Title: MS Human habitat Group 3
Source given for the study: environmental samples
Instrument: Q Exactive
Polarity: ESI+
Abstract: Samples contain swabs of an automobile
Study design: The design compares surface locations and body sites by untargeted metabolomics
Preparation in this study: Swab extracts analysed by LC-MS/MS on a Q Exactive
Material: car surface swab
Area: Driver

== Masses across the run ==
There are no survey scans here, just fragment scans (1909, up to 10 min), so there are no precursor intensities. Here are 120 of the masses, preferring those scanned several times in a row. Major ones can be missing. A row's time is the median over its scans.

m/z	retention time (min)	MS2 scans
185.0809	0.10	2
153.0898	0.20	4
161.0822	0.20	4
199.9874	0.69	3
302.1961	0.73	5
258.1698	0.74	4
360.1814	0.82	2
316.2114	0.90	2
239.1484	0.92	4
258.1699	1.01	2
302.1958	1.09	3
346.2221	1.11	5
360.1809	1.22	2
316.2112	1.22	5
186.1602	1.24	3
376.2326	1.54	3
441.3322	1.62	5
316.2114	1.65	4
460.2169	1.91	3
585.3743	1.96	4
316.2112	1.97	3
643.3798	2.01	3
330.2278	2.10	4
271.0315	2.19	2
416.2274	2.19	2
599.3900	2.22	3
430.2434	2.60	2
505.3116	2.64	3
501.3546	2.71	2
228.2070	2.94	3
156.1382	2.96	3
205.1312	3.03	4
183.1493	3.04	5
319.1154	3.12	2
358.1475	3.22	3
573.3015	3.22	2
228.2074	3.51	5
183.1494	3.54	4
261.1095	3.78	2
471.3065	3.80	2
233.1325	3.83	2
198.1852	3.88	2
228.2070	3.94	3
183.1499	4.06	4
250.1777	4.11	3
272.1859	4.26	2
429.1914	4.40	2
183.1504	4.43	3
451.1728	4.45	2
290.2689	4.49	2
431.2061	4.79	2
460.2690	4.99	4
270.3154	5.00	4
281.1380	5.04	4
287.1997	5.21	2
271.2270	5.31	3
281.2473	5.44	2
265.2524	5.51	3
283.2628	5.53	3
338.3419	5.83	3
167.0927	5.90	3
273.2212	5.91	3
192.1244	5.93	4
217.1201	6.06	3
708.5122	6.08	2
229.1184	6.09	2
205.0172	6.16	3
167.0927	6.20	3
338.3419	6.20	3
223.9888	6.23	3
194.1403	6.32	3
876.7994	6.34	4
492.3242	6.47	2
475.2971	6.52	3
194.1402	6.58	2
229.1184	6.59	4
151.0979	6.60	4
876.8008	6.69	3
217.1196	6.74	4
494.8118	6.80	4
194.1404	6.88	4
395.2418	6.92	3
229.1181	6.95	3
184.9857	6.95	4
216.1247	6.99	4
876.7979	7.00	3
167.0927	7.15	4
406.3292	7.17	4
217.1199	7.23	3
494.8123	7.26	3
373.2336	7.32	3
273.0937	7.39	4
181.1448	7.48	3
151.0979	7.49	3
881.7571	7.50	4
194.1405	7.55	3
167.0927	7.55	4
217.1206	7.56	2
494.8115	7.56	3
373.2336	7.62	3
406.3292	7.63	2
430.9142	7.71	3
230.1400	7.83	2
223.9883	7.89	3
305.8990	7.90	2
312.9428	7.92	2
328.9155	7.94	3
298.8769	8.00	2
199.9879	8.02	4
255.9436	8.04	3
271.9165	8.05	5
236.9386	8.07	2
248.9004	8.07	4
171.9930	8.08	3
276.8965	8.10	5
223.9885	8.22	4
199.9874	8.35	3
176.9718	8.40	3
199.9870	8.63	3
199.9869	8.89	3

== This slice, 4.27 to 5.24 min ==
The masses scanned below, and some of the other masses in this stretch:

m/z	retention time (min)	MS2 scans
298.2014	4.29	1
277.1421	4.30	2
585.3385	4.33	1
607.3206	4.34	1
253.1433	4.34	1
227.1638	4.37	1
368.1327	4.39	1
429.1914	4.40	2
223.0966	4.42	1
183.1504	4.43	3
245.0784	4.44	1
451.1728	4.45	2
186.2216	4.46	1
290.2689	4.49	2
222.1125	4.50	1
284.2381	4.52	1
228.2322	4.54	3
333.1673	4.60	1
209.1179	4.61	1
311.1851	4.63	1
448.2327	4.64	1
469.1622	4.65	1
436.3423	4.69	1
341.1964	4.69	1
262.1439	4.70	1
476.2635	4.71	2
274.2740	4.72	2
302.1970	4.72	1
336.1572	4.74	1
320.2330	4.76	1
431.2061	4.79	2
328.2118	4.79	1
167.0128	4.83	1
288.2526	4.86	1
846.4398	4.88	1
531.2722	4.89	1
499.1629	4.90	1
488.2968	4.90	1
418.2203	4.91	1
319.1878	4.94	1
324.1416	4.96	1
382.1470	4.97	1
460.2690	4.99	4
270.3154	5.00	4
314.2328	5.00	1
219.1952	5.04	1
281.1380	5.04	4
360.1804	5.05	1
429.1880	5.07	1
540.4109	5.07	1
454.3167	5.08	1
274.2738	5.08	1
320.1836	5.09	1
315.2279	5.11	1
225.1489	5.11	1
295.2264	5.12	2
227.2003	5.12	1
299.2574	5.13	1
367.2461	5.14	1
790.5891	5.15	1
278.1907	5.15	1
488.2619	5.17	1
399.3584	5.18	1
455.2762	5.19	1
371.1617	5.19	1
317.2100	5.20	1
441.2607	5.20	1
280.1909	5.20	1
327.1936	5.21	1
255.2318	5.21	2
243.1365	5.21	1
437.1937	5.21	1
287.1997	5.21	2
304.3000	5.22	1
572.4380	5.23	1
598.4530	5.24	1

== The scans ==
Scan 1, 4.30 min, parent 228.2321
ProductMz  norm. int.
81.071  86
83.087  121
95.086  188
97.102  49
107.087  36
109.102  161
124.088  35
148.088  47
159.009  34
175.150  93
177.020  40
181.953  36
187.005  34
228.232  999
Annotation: Tentative composition C14H30NO+.

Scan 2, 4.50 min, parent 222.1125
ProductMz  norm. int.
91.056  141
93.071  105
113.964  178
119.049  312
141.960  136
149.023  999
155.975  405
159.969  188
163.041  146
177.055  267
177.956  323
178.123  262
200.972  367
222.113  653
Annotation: The ion is C12H16NO3+. A better scan would help confirm this.

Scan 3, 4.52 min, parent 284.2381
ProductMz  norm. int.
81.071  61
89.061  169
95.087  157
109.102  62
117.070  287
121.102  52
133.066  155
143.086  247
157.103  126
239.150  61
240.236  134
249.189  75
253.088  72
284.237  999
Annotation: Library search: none. No formula scored well. Fragments with one fitting formula: 143.086 C11H11+, 121.102 C9H13+, 117.070 C9H9+, 81.071 C6H9+.

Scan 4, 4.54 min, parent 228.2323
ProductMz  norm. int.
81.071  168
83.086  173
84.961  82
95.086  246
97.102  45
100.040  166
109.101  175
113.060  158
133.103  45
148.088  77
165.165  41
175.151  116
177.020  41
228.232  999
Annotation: Tentative composition C14H30NO+.

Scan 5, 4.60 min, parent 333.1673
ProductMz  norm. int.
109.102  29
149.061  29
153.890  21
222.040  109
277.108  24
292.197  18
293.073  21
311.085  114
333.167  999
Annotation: The ion is C17H26NaO5+. Another ion of the same compound would help confirm this.

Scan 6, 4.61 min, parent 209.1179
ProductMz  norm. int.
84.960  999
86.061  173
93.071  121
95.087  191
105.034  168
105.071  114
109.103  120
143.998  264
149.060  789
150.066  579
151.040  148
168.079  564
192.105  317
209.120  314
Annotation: Tentative composition C12H17O3+. Possibly formed in the source.

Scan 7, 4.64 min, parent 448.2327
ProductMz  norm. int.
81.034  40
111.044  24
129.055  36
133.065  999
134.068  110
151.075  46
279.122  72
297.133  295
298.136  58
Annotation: Ion C24H34NO7+, likely [M+NH4]+ of C24H30O7; structure open. (p = 0.91). Class: Benzene and substituted derivatives.
Assigned peaks:
- 297.133 C15H21O6+
- 279.122 C15H19O5+
- 151.075 C9H11O2+
- 133.065 C9H9O+

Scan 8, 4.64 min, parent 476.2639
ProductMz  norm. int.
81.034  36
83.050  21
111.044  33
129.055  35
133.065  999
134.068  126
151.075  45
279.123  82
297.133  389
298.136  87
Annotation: Tentative composition C26H38NO7+. (p = 0.52).
Assigned peaks:
- 297.133 C15H21O6+
- 279.123 C15H19O5+
- 151.075 C9H11O2+
- 133.065 C9H9O+

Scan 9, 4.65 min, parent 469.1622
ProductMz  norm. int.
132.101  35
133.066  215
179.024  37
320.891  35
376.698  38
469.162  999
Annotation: Appears at about the same time as scan 7, and together they fit one molecule, C24H30O7, as [M+NH4]+ there and [M+K]+ here. That would make the ion C24H30KO7+.

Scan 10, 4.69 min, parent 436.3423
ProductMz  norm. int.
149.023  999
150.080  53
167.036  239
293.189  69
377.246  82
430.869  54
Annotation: The ion is C26H46NO4+. (p = 0.94). Class: Benzene and substituted derivatives.
Structure candidates for C26H42O4 [M+NH4]+, most likely first:
- Dinonyl phthalate, CCCCCCCCCOC(=O)c1ccccc1C(=O)OCCCCCCCCC: 20%
- 2-octadecoxycarbonylbenzoic acid, CCCCCCCCCCCCCCCCCCOC(=O)c1ccccc1C(=O)O: 8%
- Octyl decyl phthalate, CCCCCCCCCCOC(=O)c1ccccc1C(=O)OCCCCCCCC: 7%
- bis(2-ethylheptyl) benzene-1,2-dicarboxylate, CCCCCC(CC)COC(=O)c1ccccc1C(=O)OCC(CC)CCCCC: 5%
- 2-octadecan-5-yloxycarbonylbenzoic acid, CCCCCCCCCCCCCC(CCCC)OC(=O)c1ccccc1C(=O)O: 4%
- not listed: 56%
Assigned peaks:
- 149.023 C8H5O3+

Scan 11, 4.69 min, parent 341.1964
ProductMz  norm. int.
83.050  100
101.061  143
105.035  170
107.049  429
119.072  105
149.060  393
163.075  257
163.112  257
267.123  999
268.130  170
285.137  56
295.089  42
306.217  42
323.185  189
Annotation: Ion C18H29O6+, likely [M+H]+ of C18H28O6; structure open. (p = 0.96). Class: Benzene and substituted derivatives.
Structure candidates for C18H28O6 [M+H]+, most likely first:
- CC(C)(C)c1cc(CCC(=O)OCC(CO)(CO)CO)ccc1O (in silico): 21%
- not listed: 79%
Assigned peaks:
- 323.185 C18H27O5+ (H2O lost)
- 268.130 C14H20O5+•
- 267.123 C14H19O5+ (C4H10O lost)
- 163.112 C11H15O+
- 163.075 C10H11O2+
- 149.060 C9H9O2+
- 107.049 C7H7O+
- 83.050 C5H7O+

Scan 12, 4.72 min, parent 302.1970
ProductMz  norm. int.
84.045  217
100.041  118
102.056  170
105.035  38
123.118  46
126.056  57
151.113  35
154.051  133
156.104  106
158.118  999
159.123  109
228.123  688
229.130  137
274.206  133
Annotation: Ion C15H28NO5+, likely [M+H]+ of C15H27NO5; structure open. (p = 0.87).
Assigned peaks:
- 228.123 C11H18NO4+ (C4H10O lost)
- 158.118 C8H16NO2+
- 126.056 C6H8NO2+
- 102.056 C4H8NO2+
- 84.045 C4H6NO+

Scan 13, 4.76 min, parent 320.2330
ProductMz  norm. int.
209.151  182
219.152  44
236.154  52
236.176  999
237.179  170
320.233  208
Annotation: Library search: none. Ranked ion formulas (unconfirmed): C18H30N3O2+, score 0.14.

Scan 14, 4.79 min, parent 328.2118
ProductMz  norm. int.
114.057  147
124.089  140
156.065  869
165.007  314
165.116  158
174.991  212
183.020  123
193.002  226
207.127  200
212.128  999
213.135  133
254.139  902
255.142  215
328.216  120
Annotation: The ion is C17H30NO5+. A better scan would help confirm this. (p = 0.95).
Assigned peaks:
- 328.216 precursor
- 254.139 C13H20NO4+ (C4H10O lost)
- 212.128 C11H18NO3+
- 207.127 C12H17NO2+•
- 165.116 C10H15NO+•
- 156.065 C7H10NO3+

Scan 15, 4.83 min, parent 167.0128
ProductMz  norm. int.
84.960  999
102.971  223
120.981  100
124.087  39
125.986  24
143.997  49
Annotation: Reads as inorganic or metal-containing ion. (p = 0.80)

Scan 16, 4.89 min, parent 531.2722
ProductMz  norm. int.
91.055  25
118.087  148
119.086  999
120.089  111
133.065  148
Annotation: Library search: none. No formula scored well. Fragments with one fitting formula: 119.086 C9H11+, 118.087 C5H12NO2+.

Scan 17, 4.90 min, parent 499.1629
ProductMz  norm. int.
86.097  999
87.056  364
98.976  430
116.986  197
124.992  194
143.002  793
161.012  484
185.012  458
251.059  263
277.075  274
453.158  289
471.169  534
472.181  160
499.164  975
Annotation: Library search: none. No formula scored well. Losses from the precursor: CO to 471.169, CH2O2 to 453.158. Fragments with one fitting formula: 87.056 C3H7N2O+, 86.097 C5H12N+. Commonly read as 86.097 (leucine or isoleucine immonium), though other structures fit.

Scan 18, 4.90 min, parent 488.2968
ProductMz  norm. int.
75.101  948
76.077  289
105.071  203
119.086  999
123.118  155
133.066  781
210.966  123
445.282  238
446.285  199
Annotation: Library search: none. No formula scored well. Fragments with one fitting formula: 123.118 C9H15+, 119.086 C9H11+.

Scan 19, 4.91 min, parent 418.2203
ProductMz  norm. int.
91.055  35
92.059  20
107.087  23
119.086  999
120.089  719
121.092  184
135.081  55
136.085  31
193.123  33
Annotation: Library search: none. No formula scored well. Fragments with one fitting formula: 135.081 C9H11O+, 119.086 C9H11+.

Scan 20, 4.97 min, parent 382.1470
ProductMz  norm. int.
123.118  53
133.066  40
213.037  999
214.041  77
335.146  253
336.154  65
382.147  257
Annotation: Tentative composition C16H25NNaO8+. (p = 0.64).
Assigned peaks:
- 382.147 precursor
- 213.037 C7H10NaO6+

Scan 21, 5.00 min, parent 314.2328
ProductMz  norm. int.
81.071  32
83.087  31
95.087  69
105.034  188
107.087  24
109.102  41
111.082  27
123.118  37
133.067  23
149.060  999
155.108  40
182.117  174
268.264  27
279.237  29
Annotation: Tentative composition C17H32NO4+. (p = 0.50).
Assigned peaks:
- 182.117 C10H16NO2+
- 149.060 C9H9O2+
- 109.102 C8H13+
- 105.034 C7H5O+
- 95.087 C7H11+

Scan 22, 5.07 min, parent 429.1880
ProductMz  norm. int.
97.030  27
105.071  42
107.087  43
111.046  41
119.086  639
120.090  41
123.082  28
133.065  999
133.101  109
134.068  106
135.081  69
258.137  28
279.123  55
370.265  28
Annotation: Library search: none. No formula scored well. Fragments with one fitting formula: 133.101 C10H13+, 119.086 C9H11+.

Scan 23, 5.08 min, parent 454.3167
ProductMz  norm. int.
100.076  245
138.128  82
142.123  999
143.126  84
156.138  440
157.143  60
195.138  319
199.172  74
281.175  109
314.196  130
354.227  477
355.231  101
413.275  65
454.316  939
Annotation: Ion C25H44NO6+, likely [M+H]+ of C25H43NO6; structure open. (p = 0.76).
Assigned peaks:
- 454.316 precursor
- 354.227 C19H32NO5+
- 314.196 C16H28NO5+
- 281.175 C16H25O4+
- 195.138 C12H19O2+
- 156.138 C9H18NO+
- 142.123 C8H16NO+
- 138.128 C9H16N+
- 100.076 C5H10NO+

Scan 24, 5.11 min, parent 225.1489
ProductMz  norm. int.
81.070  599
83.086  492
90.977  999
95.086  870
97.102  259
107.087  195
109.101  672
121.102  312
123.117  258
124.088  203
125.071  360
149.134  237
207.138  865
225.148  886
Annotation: Tentative composition C13H21O3+. (p = 0.81).
Assigned peaks:
- 225.148 precursor
- 207.138 C13H19O2+ (H2O lost)
- 123.117 C9H15+
- 121.102 C9H13+
- 109.101 C8H13+
- 97.102 C7H13+
- 95.086 C7H11+
- 83.086 C6H11+
- 81.070 C6H9+

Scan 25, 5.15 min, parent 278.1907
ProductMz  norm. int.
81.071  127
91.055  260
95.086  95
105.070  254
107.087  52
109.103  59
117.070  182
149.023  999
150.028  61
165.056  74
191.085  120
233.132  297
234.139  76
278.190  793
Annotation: The ion is C20H24N+. (p = 1.00). Class: Dibenzocycloheptenes.
Assigned peaks:
- 278.190 precursor
- 233.132 C18H17+ (C2H7N lost)
- 191.085 C15H11+ (C5H13N lost)
- 117.070 C9H9+
- 105.070 C8H9+
- 95.086 C7H11+
- 91.055 C7H7+
- 81.071 C6H9+

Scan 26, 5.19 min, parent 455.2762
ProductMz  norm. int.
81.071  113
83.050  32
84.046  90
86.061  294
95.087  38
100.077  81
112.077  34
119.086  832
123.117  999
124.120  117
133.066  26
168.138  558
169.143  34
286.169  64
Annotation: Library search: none. No formula scored well. Fragments with one fitting formula: 123.117 C9H15+, 119.086 C9H11+, 86.061 C4H8NO+, 81.071 C6H9+.

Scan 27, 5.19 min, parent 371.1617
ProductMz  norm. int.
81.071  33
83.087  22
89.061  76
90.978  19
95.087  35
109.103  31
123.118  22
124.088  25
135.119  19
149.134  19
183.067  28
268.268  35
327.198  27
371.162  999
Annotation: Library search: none. No formula scored well. Fragments with one fitting formula: 123.118 C9H15+.

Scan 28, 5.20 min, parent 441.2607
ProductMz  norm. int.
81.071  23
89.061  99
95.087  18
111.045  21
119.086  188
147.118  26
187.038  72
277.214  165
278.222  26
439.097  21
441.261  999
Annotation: Tentative composition C25H38NaO5+. (p = 0.51).
Assigned peaks:
- 441.261 precursor
- 277.214 C16H30NaO2+
- 187.038 C9H8NaO3+
- 147.118 C11H15+
- 119.086 C9H11+
- 111.045 C6H7O2+
- 81.071 C6H9+

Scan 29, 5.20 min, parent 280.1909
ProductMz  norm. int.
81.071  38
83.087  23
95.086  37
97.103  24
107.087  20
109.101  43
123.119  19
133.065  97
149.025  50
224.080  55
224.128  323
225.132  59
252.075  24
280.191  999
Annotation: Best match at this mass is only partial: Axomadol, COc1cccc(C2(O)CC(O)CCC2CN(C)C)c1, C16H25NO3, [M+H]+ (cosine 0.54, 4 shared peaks). Ranked ion formulas (unconfirmed): C16H26NO3+, score 0.52. The first would be C16H25NO3 as [M+H]+. If C16H26NO3+: fragments: 224.128 C12H18NO3+, 133.065 C9H9O+, 109.101 C8H13+, 107.087 C8H11+, 95.086 C7H11+, 81.071 C6H9+. Losses from the precursor: C4H8 to 224.128.

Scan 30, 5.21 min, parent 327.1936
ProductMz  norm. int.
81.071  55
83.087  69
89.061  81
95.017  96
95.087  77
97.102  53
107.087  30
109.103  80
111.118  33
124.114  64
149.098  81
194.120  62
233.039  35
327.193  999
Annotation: The ion is C19H28NaO3+. Another ion of the same compound would help confirm this.

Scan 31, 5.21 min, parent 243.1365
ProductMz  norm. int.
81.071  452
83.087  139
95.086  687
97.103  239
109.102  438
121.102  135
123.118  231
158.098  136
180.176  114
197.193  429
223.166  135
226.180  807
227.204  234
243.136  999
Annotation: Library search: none. No formula scored well. Fragments with one fitting formula: 121.102 C9H13+, 109.102 C8H13+, 95.086 C7H11+, 81.071 C6H9+.

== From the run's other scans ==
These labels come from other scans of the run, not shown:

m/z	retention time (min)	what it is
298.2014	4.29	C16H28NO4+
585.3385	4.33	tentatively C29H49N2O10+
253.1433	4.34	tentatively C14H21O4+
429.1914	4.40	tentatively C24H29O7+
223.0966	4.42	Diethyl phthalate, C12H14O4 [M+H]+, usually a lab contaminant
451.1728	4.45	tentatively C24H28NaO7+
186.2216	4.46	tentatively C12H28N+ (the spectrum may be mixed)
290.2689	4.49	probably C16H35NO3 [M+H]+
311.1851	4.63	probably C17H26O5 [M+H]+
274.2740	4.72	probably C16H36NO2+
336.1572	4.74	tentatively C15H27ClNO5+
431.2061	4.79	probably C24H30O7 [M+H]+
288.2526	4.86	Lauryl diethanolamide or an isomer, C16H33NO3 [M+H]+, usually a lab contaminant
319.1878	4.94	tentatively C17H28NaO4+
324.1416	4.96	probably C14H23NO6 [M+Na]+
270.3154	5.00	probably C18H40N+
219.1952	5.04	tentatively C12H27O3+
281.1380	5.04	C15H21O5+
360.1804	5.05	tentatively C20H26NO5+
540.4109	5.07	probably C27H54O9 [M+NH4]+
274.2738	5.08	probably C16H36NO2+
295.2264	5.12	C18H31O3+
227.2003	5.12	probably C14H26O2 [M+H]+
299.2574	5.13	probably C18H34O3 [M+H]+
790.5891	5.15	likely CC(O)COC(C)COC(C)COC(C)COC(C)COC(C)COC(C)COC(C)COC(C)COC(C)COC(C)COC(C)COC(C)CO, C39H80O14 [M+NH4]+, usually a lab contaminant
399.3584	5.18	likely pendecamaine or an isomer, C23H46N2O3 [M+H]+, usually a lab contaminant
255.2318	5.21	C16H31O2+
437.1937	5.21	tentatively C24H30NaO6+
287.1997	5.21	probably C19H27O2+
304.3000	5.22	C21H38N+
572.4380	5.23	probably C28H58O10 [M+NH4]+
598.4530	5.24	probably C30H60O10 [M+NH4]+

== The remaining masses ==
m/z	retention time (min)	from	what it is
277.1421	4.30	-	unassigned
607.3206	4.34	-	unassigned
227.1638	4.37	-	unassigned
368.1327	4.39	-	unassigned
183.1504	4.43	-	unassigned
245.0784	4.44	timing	probably [M+Na]+ of the molecule that gives 223.0966 (Diethyl phthalate), usually a lab contaminant
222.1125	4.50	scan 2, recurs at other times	probably C12H16NO3+ (perhaps background, or a peak's tail)
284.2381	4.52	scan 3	unassigned
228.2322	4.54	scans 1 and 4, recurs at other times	tentatively C14H30NO+ (perhaps background, or a peak's tail)
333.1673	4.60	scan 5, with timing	probably [M+Na]+ of the molecule that gives 311.1851 (C17H26O5)
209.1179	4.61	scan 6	tentatively C12H17O3+
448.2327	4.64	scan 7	probably C24H30O7 [M+NH4]+
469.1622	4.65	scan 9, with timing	probably [M+K]+ of the molecule that gives 448.2327 (C24H30O7)
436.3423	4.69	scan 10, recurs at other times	C26H46NO4+ (perhaps background, or a peak's tail)
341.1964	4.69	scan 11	probably C18H28O6 [M+H]+
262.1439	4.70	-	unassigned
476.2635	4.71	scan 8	tentatively C26H38NO7+
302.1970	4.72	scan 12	probably C15H27NO5 [M+H]+
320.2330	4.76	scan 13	unassigned
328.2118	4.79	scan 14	probably C17H30NO5+
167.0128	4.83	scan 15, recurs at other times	probably an inorganic or metal-containing ion (perhaps background, or a peak's tail)
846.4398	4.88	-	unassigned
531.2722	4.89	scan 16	unassigned
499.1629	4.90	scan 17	unassigned
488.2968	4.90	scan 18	unassigned
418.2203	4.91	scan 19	unassigned
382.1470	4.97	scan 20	tentatively C16H25NNaO8+
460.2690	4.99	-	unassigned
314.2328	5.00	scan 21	tentatively C17H32NO4+
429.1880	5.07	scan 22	unassigned
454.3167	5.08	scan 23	probably C25H43NO6 [M+H]+
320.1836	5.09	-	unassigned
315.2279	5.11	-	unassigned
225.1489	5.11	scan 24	tentatively C13H21O3+
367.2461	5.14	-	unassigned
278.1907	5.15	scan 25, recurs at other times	C20H24N+ (perhaps background, or a peak's tail)
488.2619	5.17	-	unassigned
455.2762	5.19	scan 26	unassigned
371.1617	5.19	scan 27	unassigned
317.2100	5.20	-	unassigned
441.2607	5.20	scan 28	tentatively C25H38NaO5+
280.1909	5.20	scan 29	unassigned
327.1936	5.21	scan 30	probably C19H28NaO3+
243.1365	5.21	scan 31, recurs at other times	unassigned (perhaps background, or a peak's tail)

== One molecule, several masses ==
- At 4.42 min, 2 masses probably come from one molecule, Diethyl phthalate (C12H14O4), usually a lab contaminant: 223.0966 [M+H]+ and 245.0784 [M+Na]+.
- At 4.63 min, 2 masses probably come from one molecule, C17H26O5: 311.1851 [M+H]+ and 333.1673 [M+Na]+.
- At 4.64 min, 2 masses probably come from one molecule, C24H30O7: 448.2327 [M+NH4]+ and 469.1622 [M+K]+.